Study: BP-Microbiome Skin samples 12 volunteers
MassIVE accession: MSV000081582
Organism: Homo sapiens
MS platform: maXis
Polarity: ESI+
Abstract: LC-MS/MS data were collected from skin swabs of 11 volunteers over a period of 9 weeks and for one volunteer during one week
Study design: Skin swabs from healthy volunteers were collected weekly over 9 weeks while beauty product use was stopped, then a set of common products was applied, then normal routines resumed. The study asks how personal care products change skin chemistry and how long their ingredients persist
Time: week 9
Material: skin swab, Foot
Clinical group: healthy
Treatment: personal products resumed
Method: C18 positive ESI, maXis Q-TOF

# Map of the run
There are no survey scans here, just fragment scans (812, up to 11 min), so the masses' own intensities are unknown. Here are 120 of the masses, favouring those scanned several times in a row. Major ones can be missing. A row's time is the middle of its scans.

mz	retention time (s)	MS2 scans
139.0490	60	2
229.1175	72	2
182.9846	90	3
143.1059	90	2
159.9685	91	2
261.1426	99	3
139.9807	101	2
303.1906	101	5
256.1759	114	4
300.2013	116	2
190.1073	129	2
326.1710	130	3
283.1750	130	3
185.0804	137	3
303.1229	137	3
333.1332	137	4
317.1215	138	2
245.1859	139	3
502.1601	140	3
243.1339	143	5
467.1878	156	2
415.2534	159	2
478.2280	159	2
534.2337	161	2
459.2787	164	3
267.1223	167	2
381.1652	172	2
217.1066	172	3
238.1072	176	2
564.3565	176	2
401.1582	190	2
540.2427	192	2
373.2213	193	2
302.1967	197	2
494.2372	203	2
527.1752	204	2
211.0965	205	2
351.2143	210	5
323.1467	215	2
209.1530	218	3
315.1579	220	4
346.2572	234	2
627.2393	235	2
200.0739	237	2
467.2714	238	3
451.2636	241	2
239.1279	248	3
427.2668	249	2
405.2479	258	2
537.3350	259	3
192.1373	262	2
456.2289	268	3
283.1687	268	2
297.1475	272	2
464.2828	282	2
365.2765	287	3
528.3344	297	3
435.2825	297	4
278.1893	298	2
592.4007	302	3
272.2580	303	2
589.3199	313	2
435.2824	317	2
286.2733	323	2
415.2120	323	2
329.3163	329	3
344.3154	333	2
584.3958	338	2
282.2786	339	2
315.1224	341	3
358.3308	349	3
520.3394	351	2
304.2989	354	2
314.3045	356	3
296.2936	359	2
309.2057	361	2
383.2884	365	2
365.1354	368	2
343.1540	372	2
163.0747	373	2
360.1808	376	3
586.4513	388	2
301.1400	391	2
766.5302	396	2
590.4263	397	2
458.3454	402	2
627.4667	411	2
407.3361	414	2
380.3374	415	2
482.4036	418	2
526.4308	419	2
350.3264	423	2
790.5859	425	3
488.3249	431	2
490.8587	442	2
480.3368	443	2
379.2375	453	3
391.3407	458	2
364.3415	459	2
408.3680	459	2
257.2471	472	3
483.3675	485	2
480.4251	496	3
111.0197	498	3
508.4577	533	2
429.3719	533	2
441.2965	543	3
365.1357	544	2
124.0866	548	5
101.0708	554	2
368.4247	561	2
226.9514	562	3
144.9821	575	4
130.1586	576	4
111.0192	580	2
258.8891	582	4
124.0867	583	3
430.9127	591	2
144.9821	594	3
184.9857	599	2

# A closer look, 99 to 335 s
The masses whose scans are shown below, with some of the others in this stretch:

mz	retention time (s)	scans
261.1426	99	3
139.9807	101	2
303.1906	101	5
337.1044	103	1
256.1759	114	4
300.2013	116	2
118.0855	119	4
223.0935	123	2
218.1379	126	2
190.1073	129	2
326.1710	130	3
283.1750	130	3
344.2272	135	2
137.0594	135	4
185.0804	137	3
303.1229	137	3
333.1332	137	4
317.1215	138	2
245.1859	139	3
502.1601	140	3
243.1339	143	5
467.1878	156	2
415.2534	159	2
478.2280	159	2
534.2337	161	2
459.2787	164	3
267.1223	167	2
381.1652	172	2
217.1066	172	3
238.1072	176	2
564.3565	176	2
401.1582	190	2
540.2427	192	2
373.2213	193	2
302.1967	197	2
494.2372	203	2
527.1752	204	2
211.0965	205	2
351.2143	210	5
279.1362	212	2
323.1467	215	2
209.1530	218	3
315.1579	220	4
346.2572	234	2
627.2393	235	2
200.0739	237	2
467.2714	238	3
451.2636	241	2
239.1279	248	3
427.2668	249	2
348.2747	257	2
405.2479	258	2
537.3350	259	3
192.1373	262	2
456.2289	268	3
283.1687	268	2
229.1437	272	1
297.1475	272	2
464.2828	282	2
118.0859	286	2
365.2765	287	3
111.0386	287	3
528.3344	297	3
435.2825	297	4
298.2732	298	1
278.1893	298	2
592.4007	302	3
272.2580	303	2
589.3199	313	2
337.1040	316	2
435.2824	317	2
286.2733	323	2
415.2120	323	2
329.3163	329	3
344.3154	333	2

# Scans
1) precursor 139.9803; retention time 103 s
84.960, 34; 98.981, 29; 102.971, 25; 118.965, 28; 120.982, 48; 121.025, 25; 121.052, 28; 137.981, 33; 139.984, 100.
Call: Likely inorganic or metal-containing ion. This scan alone may not settle the call.

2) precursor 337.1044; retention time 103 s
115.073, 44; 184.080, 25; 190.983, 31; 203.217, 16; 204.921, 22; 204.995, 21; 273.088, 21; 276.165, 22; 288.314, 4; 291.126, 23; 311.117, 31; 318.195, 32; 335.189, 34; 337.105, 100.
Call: The ion is C18H18NaO5+. Another ion of the same compound would help confirm this. Some main peaks are unassigned, so the spectrum may be mixed.

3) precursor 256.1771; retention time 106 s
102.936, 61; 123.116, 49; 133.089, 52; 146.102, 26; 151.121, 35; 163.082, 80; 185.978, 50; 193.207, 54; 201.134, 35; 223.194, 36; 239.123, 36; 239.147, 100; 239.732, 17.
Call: The ion is C10H26NO6+. This scan alone may not settle the call. Some main peaks are unassigned, so the spectrum may be mixed.

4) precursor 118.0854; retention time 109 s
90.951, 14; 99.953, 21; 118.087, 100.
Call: Best ion formula, uncertain: C5H12NO2+. This scan alone may not settle the call.

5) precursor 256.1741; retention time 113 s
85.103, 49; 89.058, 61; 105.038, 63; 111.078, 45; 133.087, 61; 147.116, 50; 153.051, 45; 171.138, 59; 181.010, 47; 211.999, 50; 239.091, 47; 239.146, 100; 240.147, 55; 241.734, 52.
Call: The ion is C10H26NO6+. This scan alone may not settle the call. Some main peaks are unassigned, so the spectrum may be mixed.

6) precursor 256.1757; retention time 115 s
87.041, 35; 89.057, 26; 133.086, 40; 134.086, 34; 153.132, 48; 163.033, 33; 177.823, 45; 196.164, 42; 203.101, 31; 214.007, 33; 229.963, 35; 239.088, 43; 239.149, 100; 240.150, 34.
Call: The ion is C10H26NO6+. This scan alone may not settle the call. Some main peaks are unassigned, so the spectrum may be mixed.

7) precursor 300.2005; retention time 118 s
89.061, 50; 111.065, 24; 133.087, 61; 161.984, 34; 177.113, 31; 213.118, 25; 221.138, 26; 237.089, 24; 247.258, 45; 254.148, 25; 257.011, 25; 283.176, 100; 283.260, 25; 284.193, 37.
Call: The ion is C12H30NO7+. This scan alone may not settle the call. Some main peaks are unassigned, so the spectrum may be mixed.

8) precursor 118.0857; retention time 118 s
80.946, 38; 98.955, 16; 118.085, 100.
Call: Best ion formula, uncertain: C5H12NO2+. This scan alone may not settle the call.

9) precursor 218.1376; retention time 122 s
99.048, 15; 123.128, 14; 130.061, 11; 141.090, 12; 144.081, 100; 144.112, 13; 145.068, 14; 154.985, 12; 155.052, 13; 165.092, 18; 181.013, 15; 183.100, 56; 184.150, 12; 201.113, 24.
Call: Best ion formula, uncertain: C10H20NO4+.

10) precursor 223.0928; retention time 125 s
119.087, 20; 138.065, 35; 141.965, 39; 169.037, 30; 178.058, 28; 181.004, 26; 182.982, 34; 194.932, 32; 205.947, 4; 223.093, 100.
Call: Best ion formula, uncertain: C10H16NaO4+. Another ion of the same compound would help confirm this.

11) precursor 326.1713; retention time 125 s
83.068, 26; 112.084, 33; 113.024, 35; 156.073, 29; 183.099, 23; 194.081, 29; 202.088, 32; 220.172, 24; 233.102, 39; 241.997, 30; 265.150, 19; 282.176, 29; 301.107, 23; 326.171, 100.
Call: Best ion formula, uncertain: C15H24N3O5+. This scan alone may not settle the call.

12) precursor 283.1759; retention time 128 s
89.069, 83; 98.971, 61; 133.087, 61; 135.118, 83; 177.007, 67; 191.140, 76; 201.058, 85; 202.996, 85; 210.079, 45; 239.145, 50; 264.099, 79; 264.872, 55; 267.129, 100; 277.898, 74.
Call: The ion is C12H27O7+. This scan alone may not settle the call. Some main peaks are unassigned, so the spectrum may be mixed.

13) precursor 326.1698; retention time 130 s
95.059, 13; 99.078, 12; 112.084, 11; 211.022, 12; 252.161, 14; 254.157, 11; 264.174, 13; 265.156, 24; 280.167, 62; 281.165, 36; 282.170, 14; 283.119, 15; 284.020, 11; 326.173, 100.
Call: Best ion formula, uncertain: C15H24N3O5+. This scan alone may not settle the call.

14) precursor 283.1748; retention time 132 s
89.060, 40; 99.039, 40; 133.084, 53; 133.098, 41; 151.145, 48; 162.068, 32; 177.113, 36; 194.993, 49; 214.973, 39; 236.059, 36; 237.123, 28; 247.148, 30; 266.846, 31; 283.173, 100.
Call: Best ion formula, uncertain: C12H27O7+. Some main peaks are unassigned, so the spectrum may be mixed.

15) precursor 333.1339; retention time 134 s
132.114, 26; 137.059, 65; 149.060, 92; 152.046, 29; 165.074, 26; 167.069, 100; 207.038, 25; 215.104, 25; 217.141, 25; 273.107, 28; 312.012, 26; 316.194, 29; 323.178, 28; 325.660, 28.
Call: The ion is C18H21O6+. Some main peaks are unassigned, so the spectrum may be mixed.

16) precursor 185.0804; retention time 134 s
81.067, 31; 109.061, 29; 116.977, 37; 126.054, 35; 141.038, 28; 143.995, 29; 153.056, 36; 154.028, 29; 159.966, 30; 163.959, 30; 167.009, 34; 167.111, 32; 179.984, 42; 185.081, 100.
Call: Best ion formula, uncertain: C9H13O4+. This scan alone may not settle the call. Some main peaks are unassigned, so the spectrum may be mixed.

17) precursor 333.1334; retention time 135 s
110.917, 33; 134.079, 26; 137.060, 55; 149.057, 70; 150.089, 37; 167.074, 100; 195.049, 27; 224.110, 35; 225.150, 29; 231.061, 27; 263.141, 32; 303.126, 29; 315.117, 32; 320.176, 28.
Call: Best ion formula, uncertain: C18H21O6+. This scan alone may not settle the call. Some main peaks are unassigned, so the spectrum may be mixed.

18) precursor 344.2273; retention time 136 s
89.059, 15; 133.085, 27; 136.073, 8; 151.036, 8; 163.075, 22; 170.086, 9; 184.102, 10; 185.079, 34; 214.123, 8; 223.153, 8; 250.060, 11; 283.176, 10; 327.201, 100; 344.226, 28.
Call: [M+NH4]+ of C14H30O8: heptaethylene glycol, OCCOCCOCCOCCOCCOCCOCCO. Class: Organooxygen compounds. This scan alone may not settle the call.
Peaks:
  89.059 C4H9O2+
  133.085 C6H13O3+
  163.075 C10H11O2+
  185.079 C9H13O4+
  223.153 C10H23O5+ loss of C4H11NO3
  283.176 C12H27O7+ loss of C2H7NO
  327.201 C14H31O8+ loss of NH3
  344.226 precursor
Possible structures for C14H30O8 [M+NH4]+ (probability):
  heptaethylene glycol, OCCOCCOCCOCCOCCOCCOCCO 0.91
  not listed 0.09

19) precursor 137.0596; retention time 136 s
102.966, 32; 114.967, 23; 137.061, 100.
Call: Best ion formula, uncertain: C8H9O2+. This scan alone may not settle the call.

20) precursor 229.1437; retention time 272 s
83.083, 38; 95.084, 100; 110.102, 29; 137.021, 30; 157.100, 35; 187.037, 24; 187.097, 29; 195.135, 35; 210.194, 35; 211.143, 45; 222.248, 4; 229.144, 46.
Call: Best ion formula, uncertain: C12H21O4+. This spectrum alone may not be enough to confirm it.

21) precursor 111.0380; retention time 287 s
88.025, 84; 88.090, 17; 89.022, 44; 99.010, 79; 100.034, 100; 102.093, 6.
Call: Not annotated.

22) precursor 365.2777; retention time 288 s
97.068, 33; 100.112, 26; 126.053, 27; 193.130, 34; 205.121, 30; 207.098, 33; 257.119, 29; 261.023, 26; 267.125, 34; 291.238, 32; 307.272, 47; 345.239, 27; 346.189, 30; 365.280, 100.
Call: The ion is C19H38N2NaO3+. This scan alone may not settle the call.

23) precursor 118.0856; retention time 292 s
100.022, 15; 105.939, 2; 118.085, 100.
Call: Best ion formula, uncertain: C5H12NO2+. This scan alone may not settle the call.

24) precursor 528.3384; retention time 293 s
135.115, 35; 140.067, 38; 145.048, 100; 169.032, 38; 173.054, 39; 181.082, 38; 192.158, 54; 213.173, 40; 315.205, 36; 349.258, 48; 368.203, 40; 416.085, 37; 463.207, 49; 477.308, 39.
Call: Best ion formula, uncertain: C24H50NO11+. This scan alone may not settle the call. Some main peaks are unassigned, so the spectrum may be mixed.

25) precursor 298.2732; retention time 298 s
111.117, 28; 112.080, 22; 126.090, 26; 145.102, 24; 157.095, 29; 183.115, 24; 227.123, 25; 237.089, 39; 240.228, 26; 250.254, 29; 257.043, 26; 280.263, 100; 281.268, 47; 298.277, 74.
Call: Losses from the precursor: H2O to 280.263. Low-mass fragments fit 111.117 C8H15+.

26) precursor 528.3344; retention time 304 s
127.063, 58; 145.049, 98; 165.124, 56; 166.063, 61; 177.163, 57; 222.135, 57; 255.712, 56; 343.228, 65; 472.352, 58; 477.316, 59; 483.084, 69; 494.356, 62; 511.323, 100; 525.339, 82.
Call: Best ion formula, uncertain: C24H50NO11+. This scan alone may not settle the call. Some main peaks are unassigned, so the spectrum may be mixed.

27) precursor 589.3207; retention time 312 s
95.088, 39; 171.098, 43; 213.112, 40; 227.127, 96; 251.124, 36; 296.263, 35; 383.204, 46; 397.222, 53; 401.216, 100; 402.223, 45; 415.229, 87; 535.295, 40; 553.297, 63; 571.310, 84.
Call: Best ion formula, uncertain: C29H49O12+. Another ion of the same compound would help confirm this.

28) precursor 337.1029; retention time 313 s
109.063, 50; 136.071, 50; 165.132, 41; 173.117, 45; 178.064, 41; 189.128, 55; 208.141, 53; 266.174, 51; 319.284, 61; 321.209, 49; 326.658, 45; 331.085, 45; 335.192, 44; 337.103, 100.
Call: Best ion formula, uncertain: C18H18NaO5+. Another ion of the same compound would help confirm this.

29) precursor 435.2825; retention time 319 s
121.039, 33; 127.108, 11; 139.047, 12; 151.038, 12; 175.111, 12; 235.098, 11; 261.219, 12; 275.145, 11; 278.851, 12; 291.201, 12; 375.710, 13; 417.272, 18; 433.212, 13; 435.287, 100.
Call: Best ion formula, uncertain: C24H39N2O5+. This scan alone may not settle the call.

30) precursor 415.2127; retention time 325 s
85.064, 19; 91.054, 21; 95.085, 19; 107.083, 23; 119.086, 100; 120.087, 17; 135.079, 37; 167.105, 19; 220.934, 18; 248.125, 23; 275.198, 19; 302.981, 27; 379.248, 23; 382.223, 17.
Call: The ion is C24H31O6+. This scan alone may not settle the call.

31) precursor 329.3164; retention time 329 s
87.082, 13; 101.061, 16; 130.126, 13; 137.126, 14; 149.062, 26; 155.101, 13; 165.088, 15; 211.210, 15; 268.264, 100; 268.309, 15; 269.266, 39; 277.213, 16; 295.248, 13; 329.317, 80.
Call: Best ion formula, uncertain: C19H41N2O2+. This scan alone may not settle the call. Some main peaks are unassigned, so the spectrum may be mixed.

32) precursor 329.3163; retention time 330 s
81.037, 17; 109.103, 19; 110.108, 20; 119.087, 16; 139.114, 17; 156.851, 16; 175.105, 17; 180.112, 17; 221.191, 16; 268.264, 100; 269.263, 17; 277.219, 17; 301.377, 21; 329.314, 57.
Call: Best ion formula, uncertain: C19H41N2O2+. This scan alone may not settle the call. Some main peaks are unassigned, so the spectrum may be mixed.

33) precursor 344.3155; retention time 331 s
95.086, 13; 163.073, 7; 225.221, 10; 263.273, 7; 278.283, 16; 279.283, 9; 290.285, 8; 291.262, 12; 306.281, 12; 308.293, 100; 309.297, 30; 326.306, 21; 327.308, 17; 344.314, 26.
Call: The ion is C20H42NO3+. This scan alone may not settle the call.
Peaks:
  95.086 C7H11+
  225.221 C15H29O+ loss of C5H13NO2
  263.273 C19H35+
  278.283 C19H36N+
  290.285 C20H36N+ loss of 3 H2O
  308.293 C20H38NO+ loss of 2 H2O
  326.306 C20H40NO2+ loss of H2O
  344.314 precursor

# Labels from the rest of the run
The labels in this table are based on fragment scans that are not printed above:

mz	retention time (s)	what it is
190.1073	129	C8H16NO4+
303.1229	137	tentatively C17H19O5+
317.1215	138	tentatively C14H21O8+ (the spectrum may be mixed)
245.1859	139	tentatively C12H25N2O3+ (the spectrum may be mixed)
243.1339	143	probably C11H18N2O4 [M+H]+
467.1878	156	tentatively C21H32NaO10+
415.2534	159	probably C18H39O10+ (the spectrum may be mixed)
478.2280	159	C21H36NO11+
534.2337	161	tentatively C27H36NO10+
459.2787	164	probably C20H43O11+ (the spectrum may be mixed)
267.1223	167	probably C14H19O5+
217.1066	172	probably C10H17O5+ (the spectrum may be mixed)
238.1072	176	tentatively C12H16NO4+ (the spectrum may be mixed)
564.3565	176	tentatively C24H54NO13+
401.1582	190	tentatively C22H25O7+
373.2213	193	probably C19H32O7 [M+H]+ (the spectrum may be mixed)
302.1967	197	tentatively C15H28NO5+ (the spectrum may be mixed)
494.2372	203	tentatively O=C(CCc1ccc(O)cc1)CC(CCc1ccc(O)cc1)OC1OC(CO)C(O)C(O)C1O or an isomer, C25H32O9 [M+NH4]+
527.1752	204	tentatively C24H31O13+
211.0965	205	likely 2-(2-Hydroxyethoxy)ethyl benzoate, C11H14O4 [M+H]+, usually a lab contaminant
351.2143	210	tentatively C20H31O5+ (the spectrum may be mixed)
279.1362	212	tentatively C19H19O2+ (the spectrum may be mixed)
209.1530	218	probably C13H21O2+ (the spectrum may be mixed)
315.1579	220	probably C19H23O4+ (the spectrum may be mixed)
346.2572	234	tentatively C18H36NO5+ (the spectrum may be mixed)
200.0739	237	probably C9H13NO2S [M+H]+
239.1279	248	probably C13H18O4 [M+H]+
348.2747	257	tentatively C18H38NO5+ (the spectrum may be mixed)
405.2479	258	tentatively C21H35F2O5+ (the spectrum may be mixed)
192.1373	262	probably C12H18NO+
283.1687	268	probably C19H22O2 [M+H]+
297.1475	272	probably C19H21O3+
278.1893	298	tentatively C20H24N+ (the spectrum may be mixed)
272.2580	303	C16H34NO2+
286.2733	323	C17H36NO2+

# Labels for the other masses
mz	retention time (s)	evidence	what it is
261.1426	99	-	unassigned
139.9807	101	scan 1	probably an inorganic or metal-containing ion
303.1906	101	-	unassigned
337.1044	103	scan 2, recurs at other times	probably C18H18NaO5+ (the spectrum may be mixed) (perhaps background, or a peak's tail)
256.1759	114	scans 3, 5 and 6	probably C10H26NO6+ (the spectrum may be mixed)
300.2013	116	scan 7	probably C12H30NO7+ (the spectrum may be mixed)
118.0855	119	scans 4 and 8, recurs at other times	tentatively C5H12NO2+ (perhaps background, or a peak's tail)
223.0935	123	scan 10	tentatively C10H16NaO4+
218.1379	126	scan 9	tentatively C10H20NO4+
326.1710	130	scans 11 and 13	tentatively C15H24N3O5+
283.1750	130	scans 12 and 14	probably C12H27O7+ (the spectrum may be mixed)
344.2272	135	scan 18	likely heptaethylene glycol, C14H30O8 [M+NH4]+, usually a lab contaminant
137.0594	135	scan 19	tentatively C8H9O2+
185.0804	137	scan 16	tentatively C9H13O4+ (the spectrum may be mixed)
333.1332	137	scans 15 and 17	probably C18H21O6+ (the spectrum may be mixed)
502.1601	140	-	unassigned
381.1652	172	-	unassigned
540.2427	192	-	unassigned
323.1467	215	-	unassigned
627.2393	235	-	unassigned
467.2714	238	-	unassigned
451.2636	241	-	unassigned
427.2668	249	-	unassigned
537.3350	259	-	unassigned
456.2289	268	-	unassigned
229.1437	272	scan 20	tentatively C12H21O4+
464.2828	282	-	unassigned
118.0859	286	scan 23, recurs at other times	tentatively C5H12NO2+ (perhaps background, or a peak's tail)
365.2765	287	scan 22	probably C19H38N2NaO3+
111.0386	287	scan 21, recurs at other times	unassigned (perhaps background, or a peak's tail)
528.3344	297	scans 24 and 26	tentatively C24H50NO11+ (the spectrum may be mixed)
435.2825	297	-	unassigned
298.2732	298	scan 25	unassigned
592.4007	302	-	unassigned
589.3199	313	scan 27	tentatively C29H49O12+
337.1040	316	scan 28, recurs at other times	tentatively C18H18NaO5+ (perhaps background, or a peak's tail)
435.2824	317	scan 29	tentatively C24H39N2O5+
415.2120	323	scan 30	probably C24H31O6+
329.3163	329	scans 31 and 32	tentatively C19H41N2O2+ (the spectrum may be mixed)
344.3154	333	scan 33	probably C20H42NO3+